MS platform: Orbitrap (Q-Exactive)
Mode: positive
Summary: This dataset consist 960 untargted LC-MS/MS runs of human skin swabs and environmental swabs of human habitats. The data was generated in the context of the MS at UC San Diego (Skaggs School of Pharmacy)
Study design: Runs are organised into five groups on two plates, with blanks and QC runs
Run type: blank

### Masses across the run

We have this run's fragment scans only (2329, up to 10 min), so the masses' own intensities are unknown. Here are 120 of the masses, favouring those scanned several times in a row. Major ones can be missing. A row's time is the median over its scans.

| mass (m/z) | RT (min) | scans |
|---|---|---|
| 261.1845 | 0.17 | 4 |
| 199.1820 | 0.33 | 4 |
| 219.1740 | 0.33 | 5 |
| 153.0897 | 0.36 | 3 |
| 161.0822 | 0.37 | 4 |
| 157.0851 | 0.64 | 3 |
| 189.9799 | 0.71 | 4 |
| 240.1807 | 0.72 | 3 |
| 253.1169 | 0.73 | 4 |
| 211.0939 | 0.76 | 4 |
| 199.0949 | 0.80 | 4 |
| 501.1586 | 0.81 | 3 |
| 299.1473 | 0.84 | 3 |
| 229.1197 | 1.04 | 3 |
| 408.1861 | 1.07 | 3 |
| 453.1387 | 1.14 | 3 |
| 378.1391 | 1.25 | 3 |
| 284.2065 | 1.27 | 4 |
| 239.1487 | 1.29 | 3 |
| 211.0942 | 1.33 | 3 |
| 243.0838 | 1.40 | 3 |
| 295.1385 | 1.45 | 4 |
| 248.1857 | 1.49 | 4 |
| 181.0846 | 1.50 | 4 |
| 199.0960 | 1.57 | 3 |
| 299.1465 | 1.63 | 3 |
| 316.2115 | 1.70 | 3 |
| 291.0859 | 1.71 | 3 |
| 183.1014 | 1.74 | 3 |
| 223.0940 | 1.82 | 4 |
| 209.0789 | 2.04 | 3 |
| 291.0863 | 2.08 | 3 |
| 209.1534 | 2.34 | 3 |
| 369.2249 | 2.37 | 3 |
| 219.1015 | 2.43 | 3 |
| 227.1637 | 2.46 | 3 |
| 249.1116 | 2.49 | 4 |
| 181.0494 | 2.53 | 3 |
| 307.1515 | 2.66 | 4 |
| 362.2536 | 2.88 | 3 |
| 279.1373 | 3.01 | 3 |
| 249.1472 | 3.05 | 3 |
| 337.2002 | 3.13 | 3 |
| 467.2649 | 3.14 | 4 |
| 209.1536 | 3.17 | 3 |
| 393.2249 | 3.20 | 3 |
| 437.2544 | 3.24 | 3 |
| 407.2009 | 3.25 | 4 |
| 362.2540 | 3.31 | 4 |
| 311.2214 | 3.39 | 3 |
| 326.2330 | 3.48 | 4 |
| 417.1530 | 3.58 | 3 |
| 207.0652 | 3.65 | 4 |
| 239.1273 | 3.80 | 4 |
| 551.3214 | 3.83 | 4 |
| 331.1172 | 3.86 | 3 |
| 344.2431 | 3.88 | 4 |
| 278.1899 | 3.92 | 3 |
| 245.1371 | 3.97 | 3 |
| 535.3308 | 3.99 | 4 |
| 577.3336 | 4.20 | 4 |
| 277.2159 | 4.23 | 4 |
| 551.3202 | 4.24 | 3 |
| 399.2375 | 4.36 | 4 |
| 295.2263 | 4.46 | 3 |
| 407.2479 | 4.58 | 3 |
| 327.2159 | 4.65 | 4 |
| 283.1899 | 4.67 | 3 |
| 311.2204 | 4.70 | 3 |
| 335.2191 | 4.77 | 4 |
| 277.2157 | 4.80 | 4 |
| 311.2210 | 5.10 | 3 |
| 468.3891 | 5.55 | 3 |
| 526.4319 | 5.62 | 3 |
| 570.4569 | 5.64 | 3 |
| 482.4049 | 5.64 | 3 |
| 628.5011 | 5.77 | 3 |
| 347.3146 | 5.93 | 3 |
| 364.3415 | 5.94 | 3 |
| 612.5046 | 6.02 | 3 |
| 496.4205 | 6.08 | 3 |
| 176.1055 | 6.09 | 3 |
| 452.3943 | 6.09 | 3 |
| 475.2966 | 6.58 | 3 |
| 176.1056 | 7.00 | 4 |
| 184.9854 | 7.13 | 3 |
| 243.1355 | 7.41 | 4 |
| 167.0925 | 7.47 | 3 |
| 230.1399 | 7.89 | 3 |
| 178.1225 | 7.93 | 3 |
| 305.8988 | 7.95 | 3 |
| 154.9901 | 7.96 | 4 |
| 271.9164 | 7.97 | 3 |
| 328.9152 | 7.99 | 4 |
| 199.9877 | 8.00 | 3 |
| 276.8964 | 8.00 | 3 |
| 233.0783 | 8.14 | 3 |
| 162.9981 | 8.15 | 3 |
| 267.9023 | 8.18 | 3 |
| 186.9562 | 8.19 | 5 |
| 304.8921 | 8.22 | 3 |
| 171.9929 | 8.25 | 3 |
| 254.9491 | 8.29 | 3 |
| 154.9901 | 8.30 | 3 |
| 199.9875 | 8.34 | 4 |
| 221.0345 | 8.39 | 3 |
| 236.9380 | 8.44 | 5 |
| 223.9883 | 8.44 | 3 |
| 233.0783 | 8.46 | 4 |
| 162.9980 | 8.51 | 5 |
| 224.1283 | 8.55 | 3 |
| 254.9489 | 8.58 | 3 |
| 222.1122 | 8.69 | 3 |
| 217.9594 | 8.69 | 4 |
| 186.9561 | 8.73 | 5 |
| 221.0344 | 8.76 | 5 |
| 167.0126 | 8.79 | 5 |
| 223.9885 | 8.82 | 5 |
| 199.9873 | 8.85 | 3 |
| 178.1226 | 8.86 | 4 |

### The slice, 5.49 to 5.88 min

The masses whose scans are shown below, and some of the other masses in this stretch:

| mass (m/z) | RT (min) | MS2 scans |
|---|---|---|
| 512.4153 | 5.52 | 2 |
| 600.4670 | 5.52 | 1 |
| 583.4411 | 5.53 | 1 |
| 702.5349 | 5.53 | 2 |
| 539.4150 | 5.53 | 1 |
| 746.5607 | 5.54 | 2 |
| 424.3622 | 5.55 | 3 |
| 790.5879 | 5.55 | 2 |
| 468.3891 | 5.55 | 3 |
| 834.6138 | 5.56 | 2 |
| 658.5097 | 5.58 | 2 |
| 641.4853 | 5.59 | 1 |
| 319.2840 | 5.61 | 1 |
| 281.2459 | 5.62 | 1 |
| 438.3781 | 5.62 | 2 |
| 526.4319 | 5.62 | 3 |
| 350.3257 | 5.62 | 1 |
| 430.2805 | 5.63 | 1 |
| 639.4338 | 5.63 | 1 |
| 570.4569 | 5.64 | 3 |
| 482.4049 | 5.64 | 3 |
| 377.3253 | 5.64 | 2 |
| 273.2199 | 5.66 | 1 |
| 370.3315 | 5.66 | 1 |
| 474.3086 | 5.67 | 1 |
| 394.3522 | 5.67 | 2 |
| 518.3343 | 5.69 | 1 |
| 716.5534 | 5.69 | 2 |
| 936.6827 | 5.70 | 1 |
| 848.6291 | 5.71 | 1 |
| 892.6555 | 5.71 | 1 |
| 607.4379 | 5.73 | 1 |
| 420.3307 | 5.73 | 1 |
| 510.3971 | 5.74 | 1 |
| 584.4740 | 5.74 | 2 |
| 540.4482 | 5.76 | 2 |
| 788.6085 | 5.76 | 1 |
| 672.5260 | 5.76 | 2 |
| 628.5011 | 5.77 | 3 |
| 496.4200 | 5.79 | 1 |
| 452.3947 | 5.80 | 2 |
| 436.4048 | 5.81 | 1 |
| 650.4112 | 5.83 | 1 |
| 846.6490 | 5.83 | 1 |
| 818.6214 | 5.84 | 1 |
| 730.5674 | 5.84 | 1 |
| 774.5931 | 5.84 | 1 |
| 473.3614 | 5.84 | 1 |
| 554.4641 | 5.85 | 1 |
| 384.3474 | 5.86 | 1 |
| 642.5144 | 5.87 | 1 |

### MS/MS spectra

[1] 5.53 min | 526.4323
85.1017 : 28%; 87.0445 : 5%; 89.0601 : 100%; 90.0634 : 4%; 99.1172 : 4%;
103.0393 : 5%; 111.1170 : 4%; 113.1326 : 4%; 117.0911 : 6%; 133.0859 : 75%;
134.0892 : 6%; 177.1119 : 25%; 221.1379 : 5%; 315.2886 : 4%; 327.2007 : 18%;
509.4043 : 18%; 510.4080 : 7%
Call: C27H60NO8+; most likely C27H56O8 as [M+NH4]+. No structure assigned. (p = 0.95).
Structure candidates for C27H56O8 [M+NH4]+, most likely first:
  0.19 CCCCCCCCCCCCCOCCOCCOCCOCCOCCOCCOCCO
  0.10 CCCCCCCCCCCC(C)OCCOCCOCCOCCOCCOCCOCCO (in silico)
  0.71 other
Peaks:
  509.4043 C27H57O8+
  327.2007 C14H31O8+
  117.0911 C6H13O2+
  113.1326 C8H17+
  111.1170 C8H15+
  103.0393 C4H7O3+
  99.1172 C7H15+
  87.0445 C4H7O2+
  85.1017 C6H13+

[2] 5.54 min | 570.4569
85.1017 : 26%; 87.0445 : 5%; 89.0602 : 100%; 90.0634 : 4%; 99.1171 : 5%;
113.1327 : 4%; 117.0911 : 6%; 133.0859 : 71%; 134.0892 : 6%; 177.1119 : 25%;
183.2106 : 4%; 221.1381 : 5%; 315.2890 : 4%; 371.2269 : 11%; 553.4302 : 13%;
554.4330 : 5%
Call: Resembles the [M+NH4]+ spectrum of Polidocanol (CCCCCCCCCCCCOCCOCCOCCOCCOCCOCCOCCOCCOCCO, m/z 600.4681); the precursor differs by -CH2O. Likely C29H60O9, observed as [M+NH4]+. Treat the relationship as a lead only.
Peaks:
  553.4302 C29H61O9+
  371.2269 C16H35O9+
  221.1381 C10H21O5+
  183.2106 C13H27+
  177.1119 C8H17O4+
  133.0859 C6H13O3+
  117.0911 C6H13O2+
  113.1327 C8H17+
  99.1171 C7H15+
  89.0602 C4H9O2+
  87.0445 C4H7O2+
  85.1017 C6H13+

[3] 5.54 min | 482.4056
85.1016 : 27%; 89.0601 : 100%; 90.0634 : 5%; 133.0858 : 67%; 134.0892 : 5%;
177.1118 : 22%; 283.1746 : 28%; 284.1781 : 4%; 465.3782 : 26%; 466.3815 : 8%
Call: C25H56NO7+; most likely C25H52O7 as [M+NH4]+. No structure assigned. (p = 0.99). Likely class: Organooxygen compounds.
Peaks:
  465.3782 C25H53O7+
  283.1746 C12H27O7+
  85.1016 C6H13+

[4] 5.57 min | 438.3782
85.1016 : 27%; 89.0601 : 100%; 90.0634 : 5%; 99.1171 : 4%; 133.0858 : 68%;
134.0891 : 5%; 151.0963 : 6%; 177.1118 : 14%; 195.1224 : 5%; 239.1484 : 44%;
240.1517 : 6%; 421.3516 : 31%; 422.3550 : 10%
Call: C23H52NO6+; most likely C23H48O6 as [M+NH4]+. No structure assigned. (p = 0.99). Likely class: Organooxygen compounds.
Peaks:
  421.3516 C23H49O6+
  239.1484 C10H23O6+
  195.1224 C8H19O5+
  151.0963 C6H15O4+
  99.1171 C7H15+
  85.1016 C6H13+

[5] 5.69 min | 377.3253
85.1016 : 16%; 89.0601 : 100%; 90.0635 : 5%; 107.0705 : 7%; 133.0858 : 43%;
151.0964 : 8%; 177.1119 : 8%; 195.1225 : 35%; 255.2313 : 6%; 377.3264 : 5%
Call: C21H45O5+; most likely C21H44O5 as [M+H]+. No structure assigned. (p = 0.98).
Structure candidates for C21H44O5 [M+H]+, most likely first:
  0.43 2-[2-[2-(2-tridecoxyethoxy)ethoxy]ethoxy]ethanol, CCCCCCCCCCCCCOCCOCCOCCOCCO
  0.05 2-[2-[2-[2-(11-methyldodecoxy)ethoxy]ethoxy]ethoxy]ethanol, CC(C)CCCCCCCCCCOCCOCCOCCOCCO
  0.52 other
Peaks:
  377.3264 precursor
  195.1225 C8H19O5+
  151.0964 C6H15O4+
  107.0705 C4H11O3+
  85.1016 C6H13+

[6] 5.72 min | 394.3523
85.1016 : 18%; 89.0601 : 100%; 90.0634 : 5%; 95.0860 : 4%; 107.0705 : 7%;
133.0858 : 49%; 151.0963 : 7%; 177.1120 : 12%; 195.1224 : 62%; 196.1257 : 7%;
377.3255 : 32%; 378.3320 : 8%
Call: Comes out with scan 5, and together they fit one molecule, C21H44O5, as [M+H]+ there and [M+NH4]+ here. That would make the ion C21H48NO5+.
Peaks:
  377.3255 C21H45O5+
  195.1224 C8H19O5+
  151.0963 C6H15O4+
  107.0705 C4H11O3+
  95.0860 C7H11+
  85.1016 C6H13+

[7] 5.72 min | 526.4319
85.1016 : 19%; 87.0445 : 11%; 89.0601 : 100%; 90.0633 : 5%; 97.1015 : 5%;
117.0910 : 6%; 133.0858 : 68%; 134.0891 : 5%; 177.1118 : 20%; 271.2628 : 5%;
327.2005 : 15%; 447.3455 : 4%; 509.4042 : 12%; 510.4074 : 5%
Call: C27H60NO8+; most likely C27H56O8 as [M+NH4]+. No structure assigned. (p = 0.94).
Structure candidates for C27H56O8 [M+NH4]+, most likely first:
  0.19 CCCCCCCCCCCCCOCCOCCOCCOCCOCCOCCOCCO
  0.10 CCCCCCCCCCCC(C)OCCOCCOCCOCCOCCOCCOCCO (in silico)
  0.71 other
Peaks:
  509.4042 C27H57O8+
  327.2005 C14H31O8+
  271.2628 C17H35O2+
  117.0910 C6H13O2+
  97.1015 C7H13+
  87.0445 C4H7O2+
  85.1016 C6H13+

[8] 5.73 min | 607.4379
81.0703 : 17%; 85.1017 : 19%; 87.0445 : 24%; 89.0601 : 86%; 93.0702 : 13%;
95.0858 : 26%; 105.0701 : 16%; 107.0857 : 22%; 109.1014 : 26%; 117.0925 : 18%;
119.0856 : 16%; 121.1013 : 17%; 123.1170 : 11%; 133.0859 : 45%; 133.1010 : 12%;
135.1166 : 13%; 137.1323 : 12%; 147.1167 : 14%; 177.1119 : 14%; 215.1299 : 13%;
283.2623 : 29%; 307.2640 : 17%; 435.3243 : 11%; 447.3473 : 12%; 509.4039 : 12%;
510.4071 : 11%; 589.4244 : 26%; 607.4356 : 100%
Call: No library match. No formula scored well. Small ions: 147.1167 C11H15+, 137.1323 C10H17+, 135.1166 C10H15+, 133.1010 C10H13+, 133.0859 C6H13O3+, 123.1170 C9H15+, 119.0856 C9H11+, 109.1014 C8H13+, 107.0857 C8H11+, 105.0701 C8H9+, 95.0858 C7H11+, 93.0702 C7H9+, 89.0601 C4H9O2+, 87.0445 C4H7O2+, 85.1017 C6H13+, 81.0703 C6H9+. Often a marker: 133.0859 (polyethylene glycol unit), 89.0601 (polyethylene glycol unit); isomers are possible.

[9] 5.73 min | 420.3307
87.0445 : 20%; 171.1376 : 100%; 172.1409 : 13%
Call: [M+NH4]+ of C22H42O6; best candidate, uncertain: Triethylene glycol bis(2-ethylhexanoate), CCCCC(CC)C(=O)OCCOCCOCCOC(=O)C(CC)CCCC. A better scan would help confirm this. (p = 0.69).
Structure candidates for C22H42O6 [M+NH4]+, most likely first:
  0.69 Triethylene glycol bis(2-ethylhexanoate), CCCCC(CC)C(=O)OCCOCCOCCOC(=O)C(CC)CCCC
  0.31 other
Peaks:
  171.1376 C10H19O2+
  87.0445 C4H7O2+

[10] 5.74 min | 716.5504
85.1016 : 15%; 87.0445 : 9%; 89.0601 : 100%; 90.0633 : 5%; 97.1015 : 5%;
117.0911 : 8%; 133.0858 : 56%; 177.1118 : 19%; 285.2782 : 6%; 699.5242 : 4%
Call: Tentatively CCCCCCCCCCCCCCOCCOCCOCCOCCOCCOCCOCCOCCOCCOCCOCCO or a related isomer (C36H74O12, [M+NH4]+). (p = 0.69).
Peaks:
  699.5242 C36H75O12+
  285.2782 C18H37O2+
  177.1118 C8H17O4+
  133.0858 C6H13O3+
  117.0911 C6H13O2+
  97.1015 C7H13+
  89.0601 C4H9O2+
  87.0445 C4H7O2+
  85.1016 C6H13+

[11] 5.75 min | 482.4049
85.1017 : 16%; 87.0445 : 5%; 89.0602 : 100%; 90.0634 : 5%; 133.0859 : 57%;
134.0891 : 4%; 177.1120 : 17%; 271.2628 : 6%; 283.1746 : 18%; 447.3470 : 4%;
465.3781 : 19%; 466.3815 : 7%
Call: C25H56NO7+; most likely C25H52O7 as [M+NH4]+. No structure assigned. (p = 0.99).
Peaks:
  465.3781 C25H53O7+
  283.1746 C12H27O7+
  87.0445 C4H7O2+
  85.1017 C6H13+

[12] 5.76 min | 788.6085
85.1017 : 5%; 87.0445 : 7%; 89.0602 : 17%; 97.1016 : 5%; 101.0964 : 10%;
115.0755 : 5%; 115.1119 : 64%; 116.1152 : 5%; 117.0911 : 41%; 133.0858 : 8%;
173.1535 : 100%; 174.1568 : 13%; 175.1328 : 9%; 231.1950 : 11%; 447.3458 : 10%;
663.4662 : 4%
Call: C40H86NO13+; most likely C40H82O13 as [M+NH4]+. No structure assigned. (p = 0.86).
Structure candidates for C40H82O13 [M+NH4]+, most likely first:
  0.49 CCCCOCC(C)OCC(C)OCC(C)OCC(C)OCC(C)OCC(C)OCC(C)OCC(C)OCC(C)OCC(C)OCC(C)OCC(C)O
  0.15 CCCCOC(C)COC(C)COC(C)COC(C)COC(C)COC(C)COC(C)COC(C)COC(C)COC(C)COC(C)COC(C)CO
  0.36 other
Peaks:
  231.1950 C13H27O3+
  175.1328 C9H19O3+
  173.1535 C10H21O2+
  133.0858 C6H13O3+
  117.0911 C6H13O2+
  115.1119 C7H15O+
  115.0755 C6H11O2+
  101.0964 C6H13O+
  97.1016 C7H13+
  89.0602 C4H9O2+
  87.0445 C4H7O2+
  85.1017 C6H13+

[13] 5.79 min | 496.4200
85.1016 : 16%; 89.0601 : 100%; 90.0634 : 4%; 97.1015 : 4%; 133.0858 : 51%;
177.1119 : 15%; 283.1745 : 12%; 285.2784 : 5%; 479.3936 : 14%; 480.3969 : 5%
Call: Tentatively 3,6,9,12,15,18-Hexaoxadotriacontan-1-ol, CCCCCCCCCCCCCCOCCOCCOCCOCCOCCOCCO or a related isomer (C26H54O7, [M+NH4]+). (p = 0.59).
Peaks:
  479.3936 C26H55O7+
  283.1745 C12H27O7+
  97.1015 C7H13+
  85.1016 C6H13+

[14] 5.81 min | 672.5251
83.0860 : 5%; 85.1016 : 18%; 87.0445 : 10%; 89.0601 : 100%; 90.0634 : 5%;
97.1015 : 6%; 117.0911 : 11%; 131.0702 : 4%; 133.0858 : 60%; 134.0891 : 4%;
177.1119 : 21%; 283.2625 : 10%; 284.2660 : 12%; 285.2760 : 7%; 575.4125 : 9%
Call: C34H74NO11+; most likely C34H70O11 as [M+NH4]+. No structure assigned. (p = 0.97).
Structure candidates for C34H70O11 [M+NH4]+, most likely first:
  0.50 CCCCCCCCCCCCCCOCCOCCOCCOCCOCCOCCOCCOCCOCCOCCO
  0.50 other
Peaks:
  283.2625 C18H35O2+
  177.1119 C8H17O4+
  133.0858 C6H13O3+
  131.0702 C6H11O3+
  117.0911 C6H13O2+
  97.1015 C7H13+
  89.0601 C4H9O2+
  87.0445 C4H7O2+
  85.1016 C6H13+
  83.0860 C6H11+

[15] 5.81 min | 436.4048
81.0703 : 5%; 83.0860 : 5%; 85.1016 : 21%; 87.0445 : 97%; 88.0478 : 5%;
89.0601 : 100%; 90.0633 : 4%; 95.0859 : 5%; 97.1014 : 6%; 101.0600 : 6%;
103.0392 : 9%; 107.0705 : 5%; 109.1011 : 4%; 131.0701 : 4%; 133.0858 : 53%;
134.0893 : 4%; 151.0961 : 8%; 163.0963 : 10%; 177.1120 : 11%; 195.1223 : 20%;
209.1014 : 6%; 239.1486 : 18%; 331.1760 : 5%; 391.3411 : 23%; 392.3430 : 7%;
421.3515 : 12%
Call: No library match. No formula scored well. Small ions: 133.0858 C6H13O3+, 107.0705 C4H11O3+, 103.0392 C4H7O3+, 101.0600 C5H9O2+, 97.1014 C7H13+, 89.0601 C4H9O2+, 87.0445 C4H7O2+, 85.1016 C6H13+, 83.0860 C6H11+, 81.0703 C6H9+. Often a marker: 133.0858 (polyethylene glycol unit), 89.0601 (polyethylene glycol unit); isomers are possible.

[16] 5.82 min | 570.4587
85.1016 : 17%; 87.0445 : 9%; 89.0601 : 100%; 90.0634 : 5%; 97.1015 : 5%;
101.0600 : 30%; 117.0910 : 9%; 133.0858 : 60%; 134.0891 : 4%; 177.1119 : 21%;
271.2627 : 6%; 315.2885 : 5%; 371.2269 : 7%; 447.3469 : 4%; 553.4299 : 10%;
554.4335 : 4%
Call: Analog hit: Polidocanol | CCCCCCCCCCCCOCCOCCOCCOCCOCCOCCOCCOCCOCCO | [M+NH4]+ | delta -30.0106 | -CH2O. Ion C29H64NO9+, neutral C29H60O9. The link is tentative.
Peaks:
  553.4299 C29H61O9+
  371.2269 C16H35O9+
  271.2627 C17H35O2+
  177.1119 C8H17O4+
  133.0858 C6H13O3+
  117.0910 C6H13O2+
  101.0600 C5H9O2+
  97.1015 C7H13+
  89.0601 C4H9O2+
  87.0445 C4H7O2+
  85.1016 C6H13+

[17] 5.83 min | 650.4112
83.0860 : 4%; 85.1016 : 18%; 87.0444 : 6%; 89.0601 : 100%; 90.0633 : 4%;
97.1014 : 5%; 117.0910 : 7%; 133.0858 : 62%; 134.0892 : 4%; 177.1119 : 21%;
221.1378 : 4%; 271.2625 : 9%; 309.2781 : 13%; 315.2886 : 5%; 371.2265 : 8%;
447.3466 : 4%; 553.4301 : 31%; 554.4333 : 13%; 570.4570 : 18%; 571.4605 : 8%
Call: Tentatively CCCCCCCCCCCCCOCCOCCOCCOCCOCCOCCOCCOCCOS(=O)(=O)O or a related isomer (C29H60O12S, [M+NH4]+). (p = 0.51).
Structure candidates for C29H60O12S [M+NH4]+, most likely first:
  0.40 CCCCCCCCCCCCCOCCOCCOCCOCCOCCOCCOCCOCCOS(=O)(=O)O
  0.60 other
Peaks:
  553.4301 C29H61O9+
  371.2265 C16H35O9+
  315.2886 C19H39O3+
  309.2781 C20H37O2+
  271.2625 C17H35O2+
  221.1378 C10H21O5+
  177.1119 C8H17O4+
  133.0858 C6H13O3+
  117.0910 C6H13O2+
  97.1014 C7H13+
  89.0601 C4H9O2+
  87.0444 C4H7O2+
  85.1016 C6H13+
  83.0860 C6H11+

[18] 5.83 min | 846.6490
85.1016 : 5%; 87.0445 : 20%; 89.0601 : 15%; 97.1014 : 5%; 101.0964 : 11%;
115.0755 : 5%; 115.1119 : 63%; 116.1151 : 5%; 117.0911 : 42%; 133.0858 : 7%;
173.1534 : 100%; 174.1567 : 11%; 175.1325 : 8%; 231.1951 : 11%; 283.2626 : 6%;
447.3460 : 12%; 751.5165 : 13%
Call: C43H92NO14+; most likely C43H88O14 as [M+NH4]+. No structure assigned. (p = 0.81).
Structure candidates for C43H88O14 [M+NH4]+, most likely first:
  0.17 CCCCOCC(C)OCC(C)OCC(C)OCC(C)OCC(C)OCC(C)OCC(C)OCC(C)OCC(C)OCC(C)OCC(C)OCC(C)OCC(C)O (in silico)
  0.09 CCCCOC(C)COC(C)COC(C)COC(C)COC(C)COC(C)COC(C)COC(C)COC(C)COC(C)COC(C)COC(C)COC(C)CO
  0.74 other
Peaks:
  447.3460 C28H47O4+
  283.2626 C18H35O2+
  231.1951 C13H27O3+
  175.1325 C9H19O3+
  173.1534 C10H21O2+
  133.0858 C6H13O3+
  117.0911 C6H13O2+
  115.1119 C7H15O+
  115.0755 C6H11O2+
  101.0964 C6H13O+
  97.1014 C7H13+
  89.0601 C4H9O2+
  87.0445 C4H7O2+
  85.1016 C6H13+

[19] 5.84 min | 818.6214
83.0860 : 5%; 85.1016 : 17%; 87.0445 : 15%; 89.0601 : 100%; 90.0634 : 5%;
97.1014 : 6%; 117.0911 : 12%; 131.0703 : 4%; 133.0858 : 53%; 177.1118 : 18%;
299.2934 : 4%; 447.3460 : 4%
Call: Tentatively CCCCCCCCCCCCCCCOCCOCCOCCOCCOCCOCCOCCOCCOCCOCCOCCOCCOCCO or a related isomer (C41H84O14, [M+NH4]+). (p = 0.50).
Peaks:
  447.3460 C28H47O4+
  299.2934 C19H39O2+
  177.1118 C8H17O4+
  133.0858 C6H13O3+
  131.0703 C6H11O3+
  117.0911 C6H13O2+
  97.1014 C7H13+
  89.0601 C4H9O2+
  87.0445 C4H7O2+
  85.1016 C6H13+
  83.0860 C6H11+

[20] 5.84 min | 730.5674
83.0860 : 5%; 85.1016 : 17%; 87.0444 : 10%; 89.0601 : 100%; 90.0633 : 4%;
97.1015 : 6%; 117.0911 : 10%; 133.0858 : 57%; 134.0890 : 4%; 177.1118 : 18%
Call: Tentatively CCCCCCCCCCCCCCCOCCOCCOCCOCCOCCOCCOCCOCCOCCOCCOCCO or a related isomer (C37H76O12, [M+NH4]+). (p = 0.52).
Structure candidates for C37H76O12 [M+NH4]+, most likely first:
  0.41 CCCCCCCCCCCCCCCOCCOCCOCCOCCOCCOCCOCCOCCOCCOCCOCCO
  0.59 other
Peaks:
  177.1118 C8H17O4+
  133.0858 C6H13O3+
  117.0911 C6H13O2+
  97.1015 C7H13+
  89.0601 C4H9O2+
  87.0444 C4H7O2+
  85.1016 C6H13+
  83.0860 C6H11+

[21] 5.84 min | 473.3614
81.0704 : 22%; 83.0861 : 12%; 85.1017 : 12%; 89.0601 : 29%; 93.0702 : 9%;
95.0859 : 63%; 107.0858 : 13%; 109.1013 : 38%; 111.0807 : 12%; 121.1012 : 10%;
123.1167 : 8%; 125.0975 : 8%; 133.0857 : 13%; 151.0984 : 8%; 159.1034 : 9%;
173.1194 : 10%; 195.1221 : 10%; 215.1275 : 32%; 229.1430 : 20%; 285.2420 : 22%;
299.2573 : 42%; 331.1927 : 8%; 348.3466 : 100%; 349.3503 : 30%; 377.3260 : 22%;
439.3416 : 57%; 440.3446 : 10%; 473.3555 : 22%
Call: The ion is C30H49O4+. (p = 0.94).
Peaks:
  299.2573 C18H35O3+
  285.2420 C17H33O3+
  229.1430 C12H21O4+
  215.1275 C11H19O4+
  123.1167 C9H15+
  111.0807 C7H11O+
  109.1013 C8H13+
  107.0858 C8H11+
  95.0859 C7H11+
  93.0702 C7H9+
  85.1017 C6H13+
  83.0861 C6H11+
  81.0704 C6H9+

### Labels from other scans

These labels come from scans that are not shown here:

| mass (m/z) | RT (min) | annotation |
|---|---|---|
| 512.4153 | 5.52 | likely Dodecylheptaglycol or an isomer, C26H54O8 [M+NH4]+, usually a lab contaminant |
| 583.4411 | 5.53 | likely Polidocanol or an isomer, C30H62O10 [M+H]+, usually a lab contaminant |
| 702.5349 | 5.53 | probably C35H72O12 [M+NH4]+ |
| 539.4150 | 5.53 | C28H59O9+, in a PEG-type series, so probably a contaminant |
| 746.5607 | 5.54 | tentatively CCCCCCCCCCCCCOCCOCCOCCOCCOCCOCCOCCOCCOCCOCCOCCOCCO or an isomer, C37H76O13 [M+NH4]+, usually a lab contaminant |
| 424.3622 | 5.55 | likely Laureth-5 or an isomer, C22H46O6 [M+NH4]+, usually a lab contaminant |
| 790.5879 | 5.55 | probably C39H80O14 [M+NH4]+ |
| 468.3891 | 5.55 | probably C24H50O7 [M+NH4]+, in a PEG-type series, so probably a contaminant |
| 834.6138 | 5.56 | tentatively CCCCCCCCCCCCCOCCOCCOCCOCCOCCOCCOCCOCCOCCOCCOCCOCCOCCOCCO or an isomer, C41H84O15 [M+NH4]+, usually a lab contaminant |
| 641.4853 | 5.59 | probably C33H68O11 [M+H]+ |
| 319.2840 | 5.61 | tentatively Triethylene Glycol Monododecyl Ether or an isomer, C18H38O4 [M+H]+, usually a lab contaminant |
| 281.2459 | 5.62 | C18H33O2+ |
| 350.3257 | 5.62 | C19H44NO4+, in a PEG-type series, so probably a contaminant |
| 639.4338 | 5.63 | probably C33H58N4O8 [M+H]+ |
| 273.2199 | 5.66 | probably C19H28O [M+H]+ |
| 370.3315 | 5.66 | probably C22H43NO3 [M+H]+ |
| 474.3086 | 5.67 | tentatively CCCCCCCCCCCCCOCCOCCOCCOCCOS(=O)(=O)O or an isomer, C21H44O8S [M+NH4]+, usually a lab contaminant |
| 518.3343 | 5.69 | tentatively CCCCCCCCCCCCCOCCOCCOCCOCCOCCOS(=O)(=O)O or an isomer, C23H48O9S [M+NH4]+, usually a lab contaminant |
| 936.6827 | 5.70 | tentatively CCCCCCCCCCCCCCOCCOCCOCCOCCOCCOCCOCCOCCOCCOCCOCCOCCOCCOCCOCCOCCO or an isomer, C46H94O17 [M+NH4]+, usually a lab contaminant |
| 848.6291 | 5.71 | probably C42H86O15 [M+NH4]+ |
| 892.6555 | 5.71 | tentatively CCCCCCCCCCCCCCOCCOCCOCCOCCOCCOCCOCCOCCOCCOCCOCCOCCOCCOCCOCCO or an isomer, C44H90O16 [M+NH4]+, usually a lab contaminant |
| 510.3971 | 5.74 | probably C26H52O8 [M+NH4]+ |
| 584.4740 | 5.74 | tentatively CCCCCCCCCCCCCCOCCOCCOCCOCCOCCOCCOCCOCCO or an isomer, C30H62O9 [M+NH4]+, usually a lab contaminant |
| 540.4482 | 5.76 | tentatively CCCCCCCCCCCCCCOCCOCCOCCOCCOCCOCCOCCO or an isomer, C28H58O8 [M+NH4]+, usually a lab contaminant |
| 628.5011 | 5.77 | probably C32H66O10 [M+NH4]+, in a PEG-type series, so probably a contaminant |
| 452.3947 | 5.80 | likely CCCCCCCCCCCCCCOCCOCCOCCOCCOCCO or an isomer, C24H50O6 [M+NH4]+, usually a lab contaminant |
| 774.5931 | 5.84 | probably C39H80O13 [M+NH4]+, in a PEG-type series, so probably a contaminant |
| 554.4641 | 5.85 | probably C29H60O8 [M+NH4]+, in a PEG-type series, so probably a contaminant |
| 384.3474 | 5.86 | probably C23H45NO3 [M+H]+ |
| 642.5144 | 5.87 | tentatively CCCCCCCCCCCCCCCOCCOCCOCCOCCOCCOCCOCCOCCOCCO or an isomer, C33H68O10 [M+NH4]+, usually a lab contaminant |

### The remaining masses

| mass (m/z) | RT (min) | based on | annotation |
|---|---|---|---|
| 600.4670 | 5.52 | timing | probably [M+NH4]+ of the molecule that gives 583.4411 (likely Polidocanol or an isomer), usually a lab contaminant |
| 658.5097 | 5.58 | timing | probably [M+NH4]+ of the molecule that gives 641.4853 (C33H68O11) |
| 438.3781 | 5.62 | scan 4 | probably C23H48O6 [M+NH4]+, in a PEG-type series, so probably a contaminant |
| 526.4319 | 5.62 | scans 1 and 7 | probably C27H56O8 [M+NH4]+, in a PEG-type series, so probably a contaminant |
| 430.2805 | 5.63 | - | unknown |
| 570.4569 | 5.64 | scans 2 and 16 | probably C29H60O9 [M+NH4]+, in a PEG-type series, so probably a contaminant |
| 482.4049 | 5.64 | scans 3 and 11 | probably C25H52O7 [M+NH4]+, in a PEG-type series, so probably a contaminant |
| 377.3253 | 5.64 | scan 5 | probably C21H44O5 [M+H]+, in a PEG-type series, so probably a contaminant |
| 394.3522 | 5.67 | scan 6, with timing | probably [M+NH4]+ of the molecule that gives 377.3253 (C21H44O5), in a PEG-type series, so probably a contaminant |
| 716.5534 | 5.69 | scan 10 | tentatively CCCCCCCCCCCCCCOCCOCCOCCOCCOCCOCCOCCOCCOCCOCCOCCO or an isomer, C36H74O12 [M+NH4]+, usually a lab contaminant |
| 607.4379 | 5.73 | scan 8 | unknown |
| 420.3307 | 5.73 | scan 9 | tentatively Triethylene glycol bis(2-ethylhexanoate), C22H42O6 [M+NH4]+, usually a lab contaminant |
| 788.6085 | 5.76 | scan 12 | probably C40H82O13 [M+NH4]+ |
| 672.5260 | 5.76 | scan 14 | probably C34H70O11 [M+NH4]+, in a PEG-type series, so probably a contaminant |
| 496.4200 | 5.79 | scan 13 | tentatively 3,6,9,12,15,18-Hexaoxadotriacontan-1-ol or an isomer, C26H54O7 [M+NH4]+, usually a lab contaminant |
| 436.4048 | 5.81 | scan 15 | unknown |
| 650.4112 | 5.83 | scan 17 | tentatively CCCCCCCCCCCCCOCCOCCOCCOCCOCCOCCOCCOCCOS(=O)(=O)O or an isomer, C29H60O12S [M+NH4]+, usually a lab contaminant |
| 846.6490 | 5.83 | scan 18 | probably C43H88O14 [M+NH4]+ |
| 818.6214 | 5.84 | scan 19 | tentatively CCCCCCCCCCCCCCCOCCOCCOCCOCCOCCOCCOCCOCCOCCOCCOCCOCCOCCO or an isomer, C41H84O14 [M+NH4]+, usually a lab contaminant |
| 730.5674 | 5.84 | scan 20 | tentatively CCCCCCCCCCCCCCCOCCOCCOCCOCCOCCOCCOCCOCCOCCOCCOCCO or an isomer, C37H76O12 [M+NH4]+, usually a lab contaminant |
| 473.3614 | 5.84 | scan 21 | C30H49O4+ |

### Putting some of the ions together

- At 5.53 min, 2 masses probably come from one molecule, likely Polidocanol or an isomer (C30H62O10), usually a lab contaminant: 583.4411 [M+H]+ and 600.4670 [M+NH4]+.
- At 5.59 min, 2 masses probably come from one molecule, C33H68O11: 641.4853 [M+H]+ and 658.5097 [M+NH4]+.
- At 5.64 min, 2 masses probably come from one molecule, C21H44O5, in a PEG-type series, so probably a contaminant: 377.3253 [M+H]+ and 394.3522 [M+NH4]+.